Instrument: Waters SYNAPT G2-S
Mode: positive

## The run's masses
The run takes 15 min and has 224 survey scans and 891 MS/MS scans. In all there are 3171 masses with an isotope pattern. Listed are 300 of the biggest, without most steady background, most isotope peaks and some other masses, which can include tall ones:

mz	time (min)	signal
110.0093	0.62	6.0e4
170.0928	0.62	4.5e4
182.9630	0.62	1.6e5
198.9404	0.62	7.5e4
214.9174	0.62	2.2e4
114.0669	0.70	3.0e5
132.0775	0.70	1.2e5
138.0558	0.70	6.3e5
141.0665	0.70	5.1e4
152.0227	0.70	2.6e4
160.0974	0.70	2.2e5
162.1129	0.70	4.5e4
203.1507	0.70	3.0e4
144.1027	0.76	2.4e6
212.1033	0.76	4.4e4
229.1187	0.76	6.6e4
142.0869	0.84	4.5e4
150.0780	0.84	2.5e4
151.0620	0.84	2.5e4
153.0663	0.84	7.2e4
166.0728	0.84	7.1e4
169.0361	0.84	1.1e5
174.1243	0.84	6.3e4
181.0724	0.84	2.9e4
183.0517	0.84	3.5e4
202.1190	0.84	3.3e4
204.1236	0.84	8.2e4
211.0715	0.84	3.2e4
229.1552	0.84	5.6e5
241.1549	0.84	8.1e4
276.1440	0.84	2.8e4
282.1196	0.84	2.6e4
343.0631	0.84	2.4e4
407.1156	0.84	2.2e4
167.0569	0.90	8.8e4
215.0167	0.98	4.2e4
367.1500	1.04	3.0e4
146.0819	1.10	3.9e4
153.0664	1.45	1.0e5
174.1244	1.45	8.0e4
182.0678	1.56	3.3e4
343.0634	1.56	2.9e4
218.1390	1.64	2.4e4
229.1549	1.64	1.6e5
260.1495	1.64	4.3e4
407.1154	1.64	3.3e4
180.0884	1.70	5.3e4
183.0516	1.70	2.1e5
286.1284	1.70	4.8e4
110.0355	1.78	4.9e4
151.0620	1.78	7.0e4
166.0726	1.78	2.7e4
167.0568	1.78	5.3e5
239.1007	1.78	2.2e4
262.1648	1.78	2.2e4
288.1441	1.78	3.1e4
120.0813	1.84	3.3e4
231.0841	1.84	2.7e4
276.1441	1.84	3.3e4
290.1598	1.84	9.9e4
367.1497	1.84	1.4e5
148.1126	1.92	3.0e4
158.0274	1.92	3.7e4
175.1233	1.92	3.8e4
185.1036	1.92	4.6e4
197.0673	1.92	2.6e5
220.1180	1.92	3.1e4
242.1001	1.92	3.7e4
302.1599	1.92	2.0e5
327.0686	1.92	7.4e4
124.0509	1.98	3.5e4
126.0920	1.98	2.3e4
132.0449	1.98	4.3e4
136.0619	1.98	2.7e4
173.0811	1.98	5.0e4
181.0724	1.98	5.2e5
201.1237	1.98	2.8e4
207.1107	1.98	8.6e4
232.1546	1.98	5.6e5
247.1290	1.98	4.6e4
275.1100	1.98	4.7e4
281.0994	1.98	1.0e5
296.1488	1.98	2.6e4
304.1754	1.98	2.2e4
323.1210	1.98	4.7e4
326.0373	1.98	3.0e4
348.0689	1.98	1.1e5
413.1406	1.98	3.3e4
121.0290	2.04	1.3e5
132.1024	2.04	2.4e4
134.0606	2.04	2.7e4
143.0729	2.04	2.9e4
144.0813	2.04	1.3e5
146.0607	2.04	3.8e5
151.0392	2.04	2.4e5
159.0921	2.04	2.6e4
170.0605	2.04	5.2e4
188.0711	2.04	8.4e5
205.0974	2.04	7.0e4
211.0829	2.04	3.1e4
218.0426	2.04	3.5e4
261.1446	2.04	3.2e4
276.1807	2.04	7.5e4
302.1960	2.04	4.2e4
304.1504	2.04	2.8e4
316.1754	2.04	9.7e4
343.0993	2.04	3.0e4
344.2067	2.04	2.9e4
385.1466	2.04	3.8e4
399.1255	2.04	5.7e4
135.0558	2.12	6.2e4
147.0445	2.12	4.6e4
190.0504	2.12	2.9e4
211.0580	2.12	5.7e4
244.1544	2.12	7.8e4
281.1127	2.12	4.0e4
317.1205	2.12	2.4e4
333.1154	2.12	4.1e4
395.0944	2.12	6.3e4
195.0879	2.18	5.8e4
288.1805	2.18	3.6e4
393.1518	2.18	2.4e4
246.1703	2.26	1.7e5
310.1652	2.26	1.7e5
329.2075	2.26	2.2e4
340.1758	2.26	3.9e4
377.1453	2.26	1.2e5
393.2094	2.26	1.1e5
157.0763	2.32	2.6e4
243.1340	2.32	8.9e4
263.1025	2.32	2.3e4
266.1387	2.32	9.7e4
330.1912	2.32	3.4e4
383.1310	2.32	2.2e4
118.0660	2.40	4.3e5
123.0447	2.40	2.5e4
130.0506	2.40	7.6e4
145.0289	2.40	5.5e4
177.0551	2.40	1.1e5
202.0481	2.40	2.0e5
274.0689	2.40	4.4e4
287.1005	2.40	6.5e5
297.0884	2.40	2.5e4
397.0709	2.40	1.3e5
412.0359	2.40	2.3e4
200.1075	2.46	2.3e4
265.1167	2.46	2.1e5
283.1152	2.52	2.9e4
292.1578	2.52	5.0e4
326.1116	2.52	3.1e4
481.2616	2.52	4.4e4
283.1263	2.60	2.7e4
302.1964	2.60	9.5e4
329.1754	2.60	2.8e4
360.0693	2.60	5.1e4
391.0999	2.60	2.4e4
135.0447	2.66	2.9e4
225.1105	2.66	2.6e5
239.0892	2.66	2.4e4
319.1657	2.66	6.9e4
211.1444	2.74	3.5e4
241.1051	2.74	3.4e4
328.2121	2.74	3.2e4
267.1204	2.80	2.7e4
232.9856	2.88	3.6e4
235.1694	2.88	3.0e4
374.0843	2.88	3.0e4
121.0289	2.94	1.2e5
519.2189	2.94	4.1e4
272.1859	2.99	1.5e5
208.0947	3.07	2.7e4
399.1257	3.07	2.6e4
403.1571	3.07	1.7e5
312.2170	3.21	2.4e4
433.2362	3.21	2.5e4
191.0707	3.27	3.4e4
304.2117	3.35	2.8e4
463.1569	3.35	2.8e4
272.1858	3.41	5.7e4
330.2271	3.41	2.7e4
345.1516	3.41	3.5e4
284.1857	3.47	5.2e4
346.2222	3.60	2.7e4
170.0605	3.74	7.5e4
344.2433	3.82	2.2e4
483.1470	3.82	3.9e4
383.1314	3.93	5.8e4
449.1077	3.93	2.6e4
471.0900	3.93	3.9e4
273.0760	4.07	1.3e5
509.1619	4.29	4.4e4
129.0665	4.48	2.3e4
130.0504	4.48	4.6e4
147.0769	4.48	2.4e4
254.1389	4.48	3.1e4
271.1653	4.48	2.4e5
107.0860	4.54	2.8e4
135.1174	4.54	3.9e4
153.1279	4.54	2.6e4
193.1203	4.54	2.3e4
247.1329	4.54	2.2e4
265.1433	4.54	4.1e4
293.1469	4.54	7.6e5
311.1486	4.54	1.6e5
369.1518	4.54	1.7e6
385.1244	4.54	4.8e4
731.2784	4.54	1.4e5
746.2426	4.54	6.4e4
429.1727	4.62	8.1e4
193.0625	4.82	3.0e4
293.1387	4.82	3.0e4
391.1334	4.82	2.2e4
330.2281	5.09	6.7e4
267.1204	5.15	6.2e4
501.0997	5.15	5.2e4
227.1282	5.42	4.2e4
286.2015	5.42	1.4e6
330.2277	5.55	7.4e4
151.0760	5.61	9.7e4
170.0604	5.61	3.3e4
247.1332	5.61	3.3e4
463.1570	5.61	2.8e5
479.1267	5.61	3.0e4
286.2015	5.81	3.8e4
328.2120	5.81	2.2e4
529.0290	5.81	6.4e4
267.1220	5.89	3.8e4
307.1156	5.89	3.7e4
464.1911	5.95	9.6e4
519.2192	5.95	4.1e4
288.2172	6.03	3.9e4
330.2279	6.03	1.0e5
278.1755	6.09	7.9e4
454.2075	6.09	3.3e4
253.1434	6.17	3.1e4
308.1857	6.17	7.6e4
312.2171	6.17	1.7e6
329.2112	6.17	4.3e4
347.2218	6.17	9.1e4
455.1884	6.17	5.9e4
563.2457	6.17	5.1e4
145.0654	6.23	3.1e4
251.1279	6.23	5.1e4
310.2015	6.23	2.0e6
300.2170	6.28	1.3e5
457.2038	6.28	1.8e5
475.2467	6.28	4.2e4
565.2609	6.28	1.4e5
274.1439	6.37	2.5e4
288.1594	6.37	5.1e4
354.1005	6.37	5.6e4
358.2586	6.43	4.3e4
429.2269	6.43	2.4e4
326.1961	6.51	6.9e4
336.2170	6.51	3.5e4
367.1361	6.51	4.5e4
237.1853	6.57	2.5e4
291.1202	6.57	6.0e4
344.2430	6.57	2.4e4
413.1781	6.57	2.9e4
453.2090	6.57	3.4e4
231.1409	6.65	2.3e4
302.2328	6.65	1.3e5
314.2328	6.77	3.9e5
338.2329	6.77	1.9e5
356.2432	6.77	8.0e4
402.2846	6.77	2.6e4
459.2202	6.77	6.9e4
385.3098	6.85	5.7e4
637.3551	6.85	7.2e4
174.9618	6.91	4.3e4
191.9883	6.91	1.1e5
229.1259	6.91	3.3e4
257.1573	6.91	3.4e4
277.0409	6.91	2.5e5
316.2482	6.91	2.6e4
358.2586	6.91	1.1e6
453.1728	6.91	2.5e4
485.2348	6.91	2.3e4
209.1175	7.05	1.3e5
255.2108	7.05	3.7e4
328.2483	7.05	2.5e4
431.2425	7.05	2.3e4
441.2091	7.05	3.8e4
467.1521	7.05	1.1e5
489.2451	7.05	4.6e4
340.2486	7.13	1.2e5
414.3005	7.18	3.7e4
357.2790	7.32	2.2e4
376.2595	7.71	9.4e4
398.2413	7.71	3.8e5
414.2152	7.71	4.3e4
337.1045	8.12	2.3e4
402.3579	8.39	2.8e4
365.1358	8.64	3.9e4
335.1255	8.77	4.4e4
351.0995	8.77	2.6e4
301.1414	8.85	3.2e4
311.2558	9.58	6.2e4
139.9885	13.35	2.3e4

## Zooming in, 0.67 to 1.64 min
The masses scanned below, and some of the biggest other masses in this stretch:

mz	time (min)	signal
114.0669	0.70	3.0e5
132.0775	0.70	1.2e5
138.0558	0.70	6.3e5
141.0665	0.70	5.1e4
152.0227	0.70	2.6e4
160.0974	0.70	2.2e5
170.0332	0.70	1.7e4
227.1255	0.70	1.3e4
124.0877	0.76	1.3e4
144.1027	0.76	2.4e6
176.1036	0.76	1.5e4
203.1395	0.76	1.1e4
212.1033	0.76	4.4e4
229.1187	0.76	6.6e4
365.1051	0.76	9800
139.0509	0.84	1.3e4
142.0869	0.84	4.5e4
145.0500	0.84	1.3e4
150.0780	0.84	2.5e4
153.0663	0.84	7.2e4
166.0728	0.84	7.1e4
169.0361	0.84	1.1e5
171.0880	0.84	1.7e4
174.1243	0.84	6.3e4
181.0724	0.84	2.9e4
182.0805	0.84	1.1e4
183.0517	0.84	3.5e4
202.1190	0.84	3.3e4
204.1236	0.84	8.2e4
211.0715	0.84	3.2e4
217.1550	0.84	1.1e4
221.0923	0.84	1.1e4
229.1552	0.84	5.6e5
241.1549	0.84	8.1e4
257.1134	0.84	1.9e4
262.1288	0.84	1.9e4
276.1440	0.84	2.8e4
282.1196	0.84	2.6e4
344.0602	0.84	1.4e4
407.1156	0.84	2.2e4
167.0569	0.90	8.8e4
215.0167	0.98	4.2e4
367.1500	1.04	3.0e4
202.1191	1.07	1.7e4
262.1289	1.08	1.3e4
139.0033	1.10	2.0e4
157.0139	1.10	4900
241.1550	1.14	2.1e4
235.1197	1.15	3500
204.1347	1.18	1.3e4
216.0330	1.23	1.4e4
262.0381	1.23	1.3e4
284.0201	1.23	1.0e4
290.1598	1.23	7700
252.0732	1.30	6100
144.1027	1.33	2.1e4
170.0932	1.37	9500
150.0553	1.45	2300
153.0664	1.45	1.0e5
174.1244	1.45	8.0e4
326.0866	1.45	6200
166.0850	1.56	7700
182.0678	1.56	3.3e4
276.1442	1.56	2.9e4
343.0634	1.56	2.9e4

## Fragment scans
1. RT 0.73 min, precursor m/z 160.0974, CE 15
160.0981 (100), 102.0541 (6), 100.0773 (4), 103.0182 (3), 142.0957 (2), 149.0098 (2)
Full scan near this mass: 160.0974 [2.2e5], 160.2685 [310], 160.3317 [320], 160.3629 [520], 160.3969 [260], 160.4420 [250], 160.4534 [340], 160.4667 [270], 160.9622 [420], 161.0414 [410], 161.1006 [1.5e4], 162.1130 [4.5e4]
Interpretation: Best ion formula, uncertain: C7H14NO3+.

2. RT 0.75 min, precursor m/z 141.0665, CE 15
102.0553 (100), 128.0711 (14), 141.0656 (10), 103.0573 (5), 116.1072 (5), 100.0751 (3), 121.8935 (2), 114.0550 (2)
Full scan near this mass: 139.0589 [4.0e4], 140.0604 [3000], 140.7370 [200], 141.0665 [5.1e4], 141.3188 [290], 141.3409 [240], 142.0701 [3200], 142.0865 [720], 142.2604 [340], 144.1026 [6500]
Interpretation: Composition C6H9N2O2+; not identified further. This scan alone may not settle the call.
Peak formulas, by exact mass:
- 102.0553 C4H8NO2+ (loss of C2HN)
- 141.0656 precursor

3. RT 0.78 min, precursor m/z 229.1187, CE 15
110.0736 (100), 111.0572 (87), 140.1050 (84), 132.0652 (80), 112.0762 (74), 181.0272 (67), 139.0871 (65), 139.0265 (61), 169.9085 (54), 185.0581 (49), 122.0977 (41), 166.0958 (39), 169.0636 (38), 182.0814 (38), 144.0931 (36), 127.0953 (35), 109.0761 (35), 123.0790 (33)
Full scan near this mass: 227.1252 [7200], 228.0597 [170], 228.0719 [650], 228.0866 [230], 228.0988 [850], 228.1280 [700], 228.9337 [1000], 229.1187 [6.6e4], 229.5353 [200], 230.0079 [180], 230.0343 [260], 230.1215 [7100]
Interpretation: Best ion formula, uncertain: C10H17N2O4+. This scan alone may not settle the call.

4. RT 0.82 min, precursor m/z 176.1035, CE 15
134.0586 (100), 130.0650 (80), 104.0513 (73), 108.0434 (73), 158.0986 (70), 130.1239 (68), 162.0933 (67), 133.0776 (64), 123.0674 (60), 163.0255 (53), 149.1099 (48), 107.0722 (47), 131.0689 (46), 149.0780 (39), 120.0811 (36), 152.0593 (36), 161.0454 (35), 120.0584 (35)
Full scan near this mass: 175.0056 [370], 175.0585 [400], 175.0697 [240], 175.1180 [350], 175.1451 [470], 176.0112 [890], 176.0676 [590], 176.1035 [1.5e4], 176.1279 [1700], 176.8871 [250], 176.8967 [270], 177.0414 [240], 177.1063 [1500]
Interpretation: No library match. No formula scored well.

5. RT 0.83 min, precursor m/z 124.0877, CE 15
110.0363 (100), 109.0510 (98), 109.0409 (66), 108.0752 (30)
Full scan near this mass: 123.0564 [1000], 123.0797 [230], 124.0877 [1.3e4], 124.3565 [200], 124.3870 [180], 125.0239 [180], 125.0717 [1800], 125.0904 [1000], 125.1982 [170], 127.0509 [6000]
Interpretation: Composition C6H10N3+; not identified further. May be an in-source fragment. Some main peaks are unassigned, so the spectrum may be mixed.

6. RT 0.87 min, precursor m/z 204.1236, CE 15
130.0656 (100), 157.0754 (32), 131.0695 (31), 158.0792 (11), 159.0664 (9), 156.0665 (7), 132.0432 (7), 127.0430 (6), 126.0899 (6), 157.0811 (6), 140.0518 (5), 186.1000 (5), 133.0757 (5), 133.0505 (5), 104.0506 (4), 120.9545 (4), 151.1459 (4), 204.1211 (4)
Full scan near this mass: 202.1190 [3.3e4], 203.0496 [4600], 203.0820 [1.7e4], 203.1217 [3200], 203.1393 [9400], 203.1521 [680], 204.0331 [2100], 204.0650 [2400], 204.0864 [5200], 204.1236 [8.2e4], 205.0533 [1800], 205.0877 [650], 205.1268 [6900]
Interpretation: Best ion formula, uncertain: C9H18NO4+.

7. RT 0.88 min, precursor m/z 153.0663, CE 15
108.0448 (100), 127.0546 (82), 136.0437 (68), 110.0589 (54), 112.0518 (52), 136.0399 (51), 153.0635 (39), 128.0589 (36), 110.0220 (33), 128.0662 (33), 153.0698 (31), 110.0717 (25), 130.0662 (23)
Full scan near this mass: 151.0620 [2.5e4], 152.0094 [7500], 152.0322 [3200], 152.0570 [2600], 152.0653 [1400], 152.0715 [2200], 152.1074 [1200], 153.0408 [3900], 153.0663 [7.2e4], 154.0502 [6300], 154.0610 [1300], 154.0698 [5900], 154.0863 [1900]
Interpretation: Best ion formula, uncertain: C7H9N2O2+.
Ranked candidates for C7H8N2O2 [M+H]+:
- N1-Methyl-2-pyridone-5-carboxamide, Cn1cc(C(N)=O)ccc1=O, p=0.26
- other, p=0.74
Peak formulas, by exact mass:
- 108.0448 C6H6NO+ (loss of CH3NO)
- 110.0589 C6H8NO+ (loss of HNCO)
- 136.0399 C7H6NO2+ (loss of NH3)

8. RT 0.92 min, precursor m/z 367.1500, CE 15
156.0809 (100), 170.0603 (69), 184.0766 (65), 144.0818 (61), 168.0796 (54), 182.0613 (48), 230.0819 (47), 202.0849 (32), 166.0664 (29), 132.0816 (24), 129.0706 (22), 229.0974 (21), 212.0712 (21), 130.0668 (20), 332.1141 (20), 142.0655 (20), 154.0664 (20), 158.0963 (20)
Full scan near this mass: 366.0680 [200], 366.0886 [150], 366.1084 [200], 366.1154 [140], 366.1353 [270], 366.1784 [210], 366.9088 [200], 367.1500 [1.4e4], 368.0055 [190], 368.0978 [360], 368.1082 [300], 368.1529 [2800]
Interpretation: The ion at 184.0766 would be the monomer if this is a proton-bound dimer. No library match. Ranked ion formulas (unconfirmed): C17H23N2O7+ 0.45. Losses from the precursor: H2O + NH3 to 332.1141. Fragments with one fitting formula: 158.0963 C11H12N+, 156.0809 C11H10N+, 144.0818 C10H10N+, 142.0655 C10H8N+, 132.0816 C9H10N+, 129.0706 C10H9+.

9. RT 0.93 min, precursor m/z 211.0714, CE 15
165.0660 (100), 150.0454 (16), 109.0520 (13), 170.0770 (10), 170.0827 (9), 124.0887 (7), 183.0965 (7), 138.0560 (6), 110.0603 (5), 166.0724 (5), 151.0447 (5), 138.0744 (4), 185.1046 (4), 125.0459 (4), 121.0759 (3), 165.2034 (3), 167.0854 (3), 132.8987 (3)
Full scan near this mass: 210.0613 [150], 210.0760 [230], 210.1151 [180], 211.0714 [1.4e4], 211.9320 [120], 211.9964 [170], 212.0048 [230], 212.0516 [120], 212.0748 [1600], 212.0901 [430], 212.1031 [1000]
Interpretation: Best ion formula, uncertain: C9H11N2O4+.
Peak formulas, by exact mass:
- 110.0603 C6H8NO+ (loss of C3H3NO3)
- 138.0560 C7H8NO2+ (loss of C2H3NO2)
- 165.0660 C8H9N2O2+ (loss of CH2O2)

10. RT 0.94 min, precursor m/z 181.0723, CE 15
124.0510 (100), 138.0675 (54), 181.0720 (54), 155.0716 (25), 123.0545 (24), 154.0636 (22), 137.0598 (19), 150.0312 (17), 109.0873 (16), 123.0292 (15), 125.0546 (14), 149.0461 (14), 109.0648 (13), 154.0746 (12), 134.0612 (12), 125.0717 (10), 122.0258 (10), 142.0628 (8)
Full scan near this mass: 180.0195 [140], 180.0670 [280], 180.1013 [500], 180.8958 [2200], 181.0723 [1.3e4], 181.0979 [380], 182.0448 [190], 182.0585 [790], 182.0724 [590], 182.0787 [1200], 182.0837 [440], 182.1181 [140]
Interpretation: Best ion formula, uncertain: C7H9N4O2+.
Ranked candidates for C7H8N4O2 [M+H]+:
- Paraxanthine, Cn1c(O)nc2ncn(C)c2c1=O, p=0.17
- Theophylline, Cn1c(=O)c2[nH]cnc2n(C)c1=O, p=0.05
- other, p=0.78
Peak formulas, by exact mass:
- 123.0292 C4H3N4O+ (loss of C3H6O)
- 123.0545 C6H7N2O+ (loss of CH2N2O)
- 124.0510 C5H6N3O+ (loss of C2H3NO)
- 125.0717 C6H9N2O+ (loss of CN2O)
- 138.0675 C6H8N3O+ (loss of HNCO)
- 149.0461 C6H5N4O+ (loss of CH4O)
- 150.0312 C6H4N3O2+ (loss of CH5N)
- 181.0720 precursor

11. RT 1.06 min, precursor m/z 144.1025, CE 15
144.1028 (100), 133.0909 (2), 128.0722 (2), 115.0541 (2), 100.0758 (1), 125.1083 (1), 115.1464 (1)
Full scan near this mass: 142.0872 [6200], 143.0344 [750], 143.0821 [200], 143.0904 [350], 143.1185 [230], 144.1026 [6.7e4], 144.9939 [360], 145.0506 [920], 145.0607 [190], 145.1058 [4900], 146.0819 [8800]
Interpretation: Composition C7H14NO2+; not identified further. This scan alone may not settle the call.

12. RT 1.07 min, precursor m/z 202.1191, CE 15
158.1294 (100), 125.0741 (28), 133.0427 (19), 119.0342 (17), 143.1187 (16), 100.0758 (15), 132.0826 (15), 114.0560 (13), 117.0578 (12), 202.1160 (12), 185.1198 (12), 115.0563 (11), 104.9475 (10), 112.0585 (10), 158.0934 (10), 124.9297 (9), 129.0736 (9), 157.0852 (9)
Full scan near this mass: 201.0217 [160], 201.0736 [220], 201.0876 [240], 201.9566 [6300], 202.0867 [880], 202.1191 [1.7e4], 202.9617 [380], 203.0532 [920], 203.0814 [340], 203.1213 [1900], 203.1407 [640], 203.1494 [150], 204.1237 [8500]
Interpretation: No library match. No formula scored well. Losses from the precursor: CO2 to 158.1294. Fragments with one fitting formula: 114.0560 C5H8NO2+.

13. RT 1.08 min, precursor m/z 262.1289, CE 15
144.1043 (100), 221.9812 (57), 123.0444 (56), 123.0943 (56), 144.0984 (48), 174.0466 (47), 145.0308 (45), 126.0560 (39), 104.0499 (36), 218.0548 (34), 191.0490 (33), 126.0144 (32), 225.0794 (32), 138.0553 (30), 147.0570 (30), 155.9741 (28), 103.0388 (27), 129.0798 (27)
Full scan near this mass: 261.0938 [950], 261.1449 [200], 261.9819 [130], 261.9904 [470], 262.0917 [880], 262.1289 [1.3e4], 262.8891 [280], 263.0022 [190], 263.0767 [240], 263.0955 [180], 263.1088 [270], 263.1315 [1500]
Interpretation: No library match. No formula scored well. Fragments with one fitting formula: 126.0560 C6H8NO2+, 103.0388 C4H7O3+.

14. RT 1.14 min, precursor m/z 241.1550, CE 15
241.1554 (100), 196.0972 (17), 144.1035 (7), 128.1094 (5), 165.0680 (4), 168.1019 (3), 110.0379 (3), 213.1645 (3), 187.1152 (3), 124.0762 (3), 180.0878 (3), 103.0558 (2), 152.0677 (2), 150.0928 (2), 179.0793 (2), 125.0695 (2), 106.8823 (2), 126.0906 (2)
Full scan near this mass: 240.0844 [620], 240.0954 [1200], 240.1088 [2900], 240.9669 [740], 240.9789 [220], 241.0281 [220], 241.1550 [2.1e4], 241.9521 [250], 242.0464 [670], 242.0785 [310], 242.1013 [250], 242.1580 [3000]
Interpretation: Best ion formula, uncertain: C12H21N2O3+. This scan alone may not settle the call.

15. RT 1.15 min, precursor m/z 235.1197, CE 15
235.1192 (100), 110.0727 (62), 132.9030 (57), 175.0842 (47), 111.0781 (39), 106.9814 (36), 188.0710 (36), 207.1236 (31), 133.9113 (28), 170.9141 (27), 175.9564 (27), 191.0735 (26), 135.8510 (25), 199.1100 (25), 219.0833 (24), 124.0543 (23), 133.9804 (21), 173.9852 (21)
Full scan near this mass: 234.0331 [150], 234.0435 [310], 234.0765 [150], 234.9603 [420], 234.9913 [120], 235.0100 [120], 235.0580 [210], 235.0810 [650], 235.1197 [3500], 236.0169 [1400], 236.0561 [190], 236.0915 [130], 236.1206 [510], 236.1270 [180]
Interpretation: Composition C11H15N4O2+; not identified further. This scan alone may not settle the call. Some main peaks are unassigned, so the spectrum may be mixed.

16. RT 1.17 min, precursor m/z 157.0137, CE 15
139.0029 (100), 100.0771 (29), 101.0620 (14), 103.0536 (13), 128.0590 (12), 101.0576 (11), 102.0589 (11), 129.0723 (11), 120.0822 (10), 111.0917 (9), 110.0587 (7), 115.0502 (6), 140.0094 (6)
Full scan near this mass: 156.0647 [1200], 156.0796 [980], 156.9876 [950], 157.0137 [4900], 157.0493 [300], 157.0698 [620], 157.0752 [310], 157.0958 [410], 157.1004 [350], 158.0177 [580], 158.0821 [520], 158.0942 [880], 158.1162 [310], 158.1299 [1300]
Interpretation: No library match. No formula scored well. Losses from the precursor: H2O to 139.0029.

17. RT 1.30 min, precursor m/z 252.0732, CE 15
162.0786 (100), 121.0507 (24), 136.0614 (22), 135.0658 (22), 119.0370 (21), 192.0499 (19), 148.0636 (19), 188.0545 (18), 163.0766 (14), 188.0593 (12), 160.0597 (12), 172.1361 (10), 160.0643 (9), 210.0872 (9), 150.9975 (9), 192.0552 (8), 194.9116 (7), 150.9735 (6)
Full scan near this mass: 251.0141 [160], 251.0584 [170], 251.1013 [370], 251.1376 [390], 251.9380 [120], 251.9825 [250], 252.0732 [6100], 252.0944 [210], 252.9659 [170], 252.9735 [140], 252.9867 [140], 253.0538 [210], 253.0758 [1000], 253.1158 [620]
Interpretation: Best ion formula, uncertain: C9H10N5O4+.
Ranked candidates for C9H9N5O4 [M+H]+:
- 2-(9H-purin-6-ylamino)butanedioic acid, O=C(O)CC(Nc1ncnc2[nH]cnc12)C(=O)O, p=0.38
- other, p=0.62
Peak formulas, by exact mass:
- 135.0658 C6H7N4+ (loss of C3H3NO4)
- 162.0786 C7H8N5+ (loss of C2H2O4)

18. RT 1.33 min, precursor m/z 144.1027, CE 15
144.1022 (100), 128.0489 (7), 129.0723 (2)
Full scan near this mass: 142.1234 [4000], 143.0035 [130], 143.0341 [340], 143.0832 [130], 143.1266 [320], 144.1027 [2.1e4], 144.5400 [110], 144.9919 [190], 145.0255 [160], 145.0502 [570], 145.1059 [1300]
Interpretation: Best ion formula, uncertain: C7H14NO2+. This scan alone may not settle the call.

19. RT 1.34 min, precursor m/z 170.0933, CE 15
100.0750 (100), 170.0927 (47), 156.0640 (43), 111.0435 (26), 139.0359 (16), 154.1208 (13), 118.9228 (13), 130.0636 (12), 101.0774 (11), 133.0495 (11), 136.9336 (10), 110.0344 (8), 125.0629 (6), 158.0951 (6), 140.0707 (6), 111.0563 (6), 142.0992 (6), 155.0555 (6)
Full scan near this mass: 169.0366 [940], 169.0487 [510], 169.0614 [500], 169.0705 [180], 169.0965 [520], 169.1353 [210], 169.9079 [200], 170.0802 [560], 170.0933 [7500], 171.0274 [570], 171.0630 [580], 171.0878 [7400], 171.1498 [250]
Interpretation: C7H12N3O2+; most likely C7H11N3O2 as [M+H]+. No structure assigned. This scan alone may not settle the call.
Peak formulas, by exact mass:
- 100.0750 C5H10NO+ (loss of C2H2N2O)
- 110.0344 C4H4N3O+ (loss of C3H8O)
- 111.0435 C6H7O2+ (loss of CH5N3)
- 111.0563 C5H7N2O+ (loss of C2H5NO)
- 170.0927 precursor

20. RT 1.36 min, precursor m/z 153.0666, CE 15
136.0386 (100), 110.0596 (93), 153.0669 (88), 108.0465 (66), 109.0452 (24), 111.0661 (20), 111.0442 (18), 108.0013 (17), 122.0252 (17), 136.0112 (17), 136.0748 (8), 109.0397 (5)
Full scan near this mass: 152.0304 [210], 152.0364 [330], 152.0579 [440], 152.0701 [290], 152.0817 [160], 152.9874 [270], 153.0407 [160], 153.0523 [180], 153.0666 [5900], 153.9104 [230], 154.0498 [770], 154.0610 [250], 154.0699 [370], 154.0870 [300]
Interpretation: [M+H]+ of C7H8N2O2, probably N1-Methyl-2-pyridone-5-carboxamide, Cn1cc(C(N)=O)ccc1=O. Class: Pyridines and derivatives.
Ranked candidates for C7H8N2O2 [M+H]+:
- N1-Methyl-2-pyridone-5-carboxamide, Cn1cc(C(N)=O)ccc1=O, p=0.81
- other, p=0.19
Peak formulas, by exact mass:
- 109.0397 C5H5N2O+ (loss of C2H4O)
- 110.0596 C6H8NO+ (loss of HNCO)
- 111.0442 C6H7O2+ (loss of CH2N2)
- 122.0252 C6H4NO2+ (loss of CH5N)
- 136.0386 C7H6NO2+ (loss of NH3)
- 153.0669 precursor

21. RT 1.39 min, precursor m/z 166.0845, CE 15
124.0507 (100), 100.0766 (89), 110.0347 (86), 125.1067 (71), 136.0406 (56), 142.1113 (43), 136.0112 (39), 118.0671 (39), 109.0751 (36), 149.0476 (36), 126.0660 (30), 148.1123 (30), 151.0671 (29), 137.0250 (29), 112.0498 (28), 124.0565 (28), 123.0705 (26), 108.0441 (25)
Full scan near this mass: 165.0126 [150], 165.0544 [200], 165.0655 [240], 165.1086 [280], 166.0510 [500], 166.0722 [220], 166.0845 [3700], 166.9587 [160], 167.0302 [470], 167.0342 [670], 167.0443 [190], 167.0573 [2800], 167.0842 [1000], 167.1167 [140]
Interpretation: Best ion formula, uncertain: C7H13NNaO2+. Another ion of the same compound would help confirm this. Some main peaks are unassigned, so the spectrum may be mixed.

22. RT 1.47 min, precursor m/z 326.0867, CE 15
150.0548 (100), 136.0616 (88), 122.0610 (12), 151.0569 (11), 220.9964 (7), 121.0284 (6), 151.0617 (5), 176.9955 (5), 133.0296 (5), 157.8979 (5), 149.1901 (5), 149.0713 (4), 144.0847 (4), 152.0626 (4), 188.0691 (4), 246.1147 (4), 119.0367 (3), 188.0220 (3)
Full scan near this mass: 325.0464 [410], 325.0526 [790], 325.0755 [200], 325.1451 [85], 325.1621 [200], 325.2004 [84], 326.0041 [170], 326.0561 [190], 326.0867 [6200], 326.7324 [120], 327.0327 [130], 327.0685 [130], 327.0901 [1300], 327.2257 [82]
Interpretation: Best ion formula, uncertain: C14H16NO8+.
Peak formulas, by exact mass:
- 121.0284 C7H5O2+
- 122.0610 C7H8NO+
- 133.0296 C8H5O2+ (loss of C6H11NO6)
- 136.0616 C4H10NO4+ (loss of C10H6O4)
- 150.0548 C8H8NO2+ (loss of C6H8O6)

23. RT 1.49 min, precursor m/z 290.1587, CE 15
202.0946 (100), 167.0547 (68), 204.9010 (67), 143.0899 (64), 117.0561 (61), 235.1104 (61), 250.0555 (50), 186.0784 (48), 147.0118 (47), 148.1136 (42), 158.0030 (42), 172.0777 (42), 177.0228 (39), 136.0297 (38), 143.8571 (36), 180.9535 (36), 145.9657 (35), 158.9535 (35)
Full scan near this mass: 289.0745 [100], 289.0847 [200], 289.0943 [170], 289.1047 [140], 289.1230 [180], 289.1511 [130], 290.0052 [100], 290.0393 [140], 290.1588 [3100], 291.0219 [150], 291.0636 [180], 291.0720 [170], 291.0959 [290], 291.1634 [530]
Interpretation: Best ion formula, uncertain: C13H24NO6+. This scan alone may not settle the call. Some main peaks are unassigned, so the spectrum may be mixed.

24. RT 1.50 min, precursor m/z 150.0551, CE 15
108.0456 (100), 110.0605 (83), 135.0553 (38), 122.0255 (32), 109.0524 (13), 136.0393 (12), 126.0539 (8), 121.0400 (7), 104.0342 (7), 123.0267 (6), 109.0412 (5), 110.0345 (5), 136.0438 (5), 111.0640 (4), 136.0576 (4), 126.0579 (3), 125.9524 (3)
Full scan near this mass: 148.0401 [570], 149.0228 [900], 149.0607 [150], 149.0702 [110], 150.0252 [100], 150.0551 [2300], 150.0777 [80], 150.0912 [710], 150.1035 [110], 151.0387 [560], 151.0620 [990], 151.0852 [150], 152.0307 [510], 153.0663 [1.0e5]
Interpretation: Comes out with scan 22, which has this ion among its fragments, so it may be a piece formed before the scan. From this scan alone: Best ion formula, uncertain: C8H8NO2+. This scan alone may not settle the call.
Ranked candidates for C8H7NO2 [M+H]+:
- 2H-oxepino[4,5-b][1,4]oxazine, C1=CC2=C(C=CO1)OCC=N2, p=0.13
- 1H-pyrido[2,1-c][1,4]oxazin-8-one, O=c1ccn2c(c1)COC=C2, p=0.10
- 4-hydroxy-5,6-dihydrocyclopenta[c]pyridin-7-one, O=C1CCc2c(O)cncc21, p=0.07
- 2-pyridin-1-ium-1-ylprop-2-enoate, C=C(C(=O)[O-])[n+]1ccccc1, p=0.04
- other, p=0.66
Peak formulas, by exact mass:
- 108.0456 C6H6NO+ (loss of C2H2O)
- 136.0393 C7H6NO2+ (loss of CH2)

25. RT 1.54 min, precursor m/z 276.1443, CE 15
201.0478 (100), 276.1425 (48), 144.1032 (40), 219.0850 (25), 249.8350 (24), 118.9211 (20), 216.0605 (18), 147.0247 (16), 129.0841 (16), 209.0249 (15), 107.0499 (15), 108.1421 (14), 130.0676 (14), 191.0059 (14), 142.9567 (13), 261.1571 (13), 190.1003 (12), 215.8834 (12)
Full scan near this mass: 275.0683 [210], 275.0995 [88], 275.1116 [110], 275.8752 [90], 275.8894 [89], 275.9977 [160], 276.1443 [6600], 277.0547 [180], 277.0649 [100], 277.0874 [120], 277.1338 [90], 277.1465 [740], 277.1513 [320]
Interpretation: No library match. No formula scored well. Losses from the precursor: C5H8O4 to 144.1032. Fragments with one fitting formula: 144.1032 C7H14NO2+.

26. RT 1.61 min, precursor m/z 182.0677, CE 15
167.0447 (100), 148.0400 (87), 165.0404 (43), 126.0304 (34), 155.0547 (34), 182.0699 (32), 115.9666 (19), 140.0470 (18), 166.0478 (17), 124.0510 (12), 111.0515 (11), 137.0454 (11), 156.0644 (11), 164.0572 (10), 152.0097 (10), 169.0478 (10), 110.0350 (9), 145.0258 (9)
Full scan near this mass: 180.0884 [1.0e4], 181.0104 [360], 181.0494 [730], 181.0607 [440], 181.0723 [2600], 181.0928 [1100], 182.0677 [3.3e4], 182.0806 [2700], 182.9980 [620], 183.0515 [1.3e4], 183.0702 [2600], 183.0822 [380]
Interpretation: Best ion formula, uncertain: C6H8N5O2+.
Peak formulas, by exact mass:
- 110.0350 C4H4N3O+ (loss of C2H4N2O)
- 124.0510 C5H6N3O+ (loss of CH2N2O)
- 126.0304 C4H4N3O2+ (loss of C2H4N2)
- 137.0454 C5H5N4O+ (loss of CH3NO)
- 140.0470 C5H6N3O2+ (loss of CH2N2)
- 164.0572 C6H6N5O+ (loss of H2O)
- 165.0404 C6H5N4O2+ (loss of NH3)

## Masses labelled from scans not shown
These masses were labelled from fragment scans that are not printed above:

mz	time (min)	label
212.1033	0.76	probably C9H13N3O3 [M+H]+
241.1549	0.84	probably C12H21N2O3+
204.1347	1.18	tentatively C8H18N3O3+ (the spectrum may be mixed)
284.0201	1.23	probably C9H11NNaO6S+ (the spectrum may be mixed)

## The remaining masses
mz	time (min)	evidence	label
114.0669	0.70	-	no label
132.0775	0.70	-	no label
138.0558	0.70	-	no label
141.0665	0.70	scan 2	probably C6H9N2O2+
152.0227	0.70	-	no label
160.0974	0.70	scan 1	tentatively C7H14NO3+
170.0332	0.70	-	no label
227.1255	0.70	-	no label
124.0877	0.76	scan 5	probably C6H10N3+ (the spectrum may be mixed)
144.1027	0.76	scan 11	probably C7H14NO2+
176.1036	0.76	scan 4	no label
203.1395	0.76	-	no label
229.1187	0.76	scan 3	tentatively C10H17N2O4+
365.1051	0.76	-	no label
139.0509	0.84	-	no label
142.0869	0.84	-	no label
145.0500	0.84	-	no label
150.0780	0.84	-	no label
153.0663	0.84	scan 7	tentatively C7H9N2O2+
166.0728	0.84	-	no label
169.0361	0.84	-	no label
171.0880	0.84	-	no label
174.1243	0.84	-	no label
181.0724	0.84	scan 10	tentatively C7H9N4O2+
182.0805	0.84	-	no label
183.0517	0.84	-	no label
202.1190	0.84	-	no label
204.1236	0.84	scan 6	tentatively C9H18NO4+
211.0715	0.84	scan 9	tentatively C9H11N2O4+
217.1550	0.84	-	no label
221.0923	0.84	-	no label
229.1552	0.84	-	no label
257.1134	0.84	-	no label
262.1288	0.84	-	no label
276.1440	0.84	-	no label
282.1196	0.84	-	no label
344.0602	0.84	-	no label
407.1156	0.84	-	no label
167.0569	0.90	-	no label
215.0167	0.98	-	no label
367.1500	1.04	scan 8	no label
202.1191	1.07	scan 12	no label
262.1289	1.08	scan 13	no label
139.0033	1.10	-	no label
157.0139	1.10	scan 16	no label
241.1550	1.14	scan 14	tentatively C12H21N2O3+
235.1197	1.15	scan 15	probably C11H15N4O2+ (the spectrum may be mixed)
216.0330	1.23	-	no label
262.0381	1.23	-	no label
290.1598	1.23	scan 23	tentatively C13H24NO6+ (the spectrum may be mixed)
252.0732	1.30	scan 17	tentatively C9H10N5O4+
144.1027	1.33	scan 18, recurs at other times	tentatively C7H14NO2+ (perhaps background, or a peak's tail)
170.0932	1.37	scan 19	probably C7H11N3O2 [M+H]+
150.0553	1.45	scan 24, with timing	C8H8NO2+, probably an in-source fragment of the molecule that gives 326.0866 (tentatively C14H16NO8+)
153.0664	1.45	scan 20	likely N1-Methyl-2-pyridone-5-carboxamide, C7H8N2O2 [M+H]+
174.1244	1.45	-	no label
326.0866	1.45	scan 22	tentatively C14H16NO8+
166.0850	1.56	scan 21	tentatively C7H13NNaO2+ (the spectrum may be mixed)
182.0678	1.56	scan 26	tentatively C6H8N5O2+
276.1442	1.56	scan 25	no label
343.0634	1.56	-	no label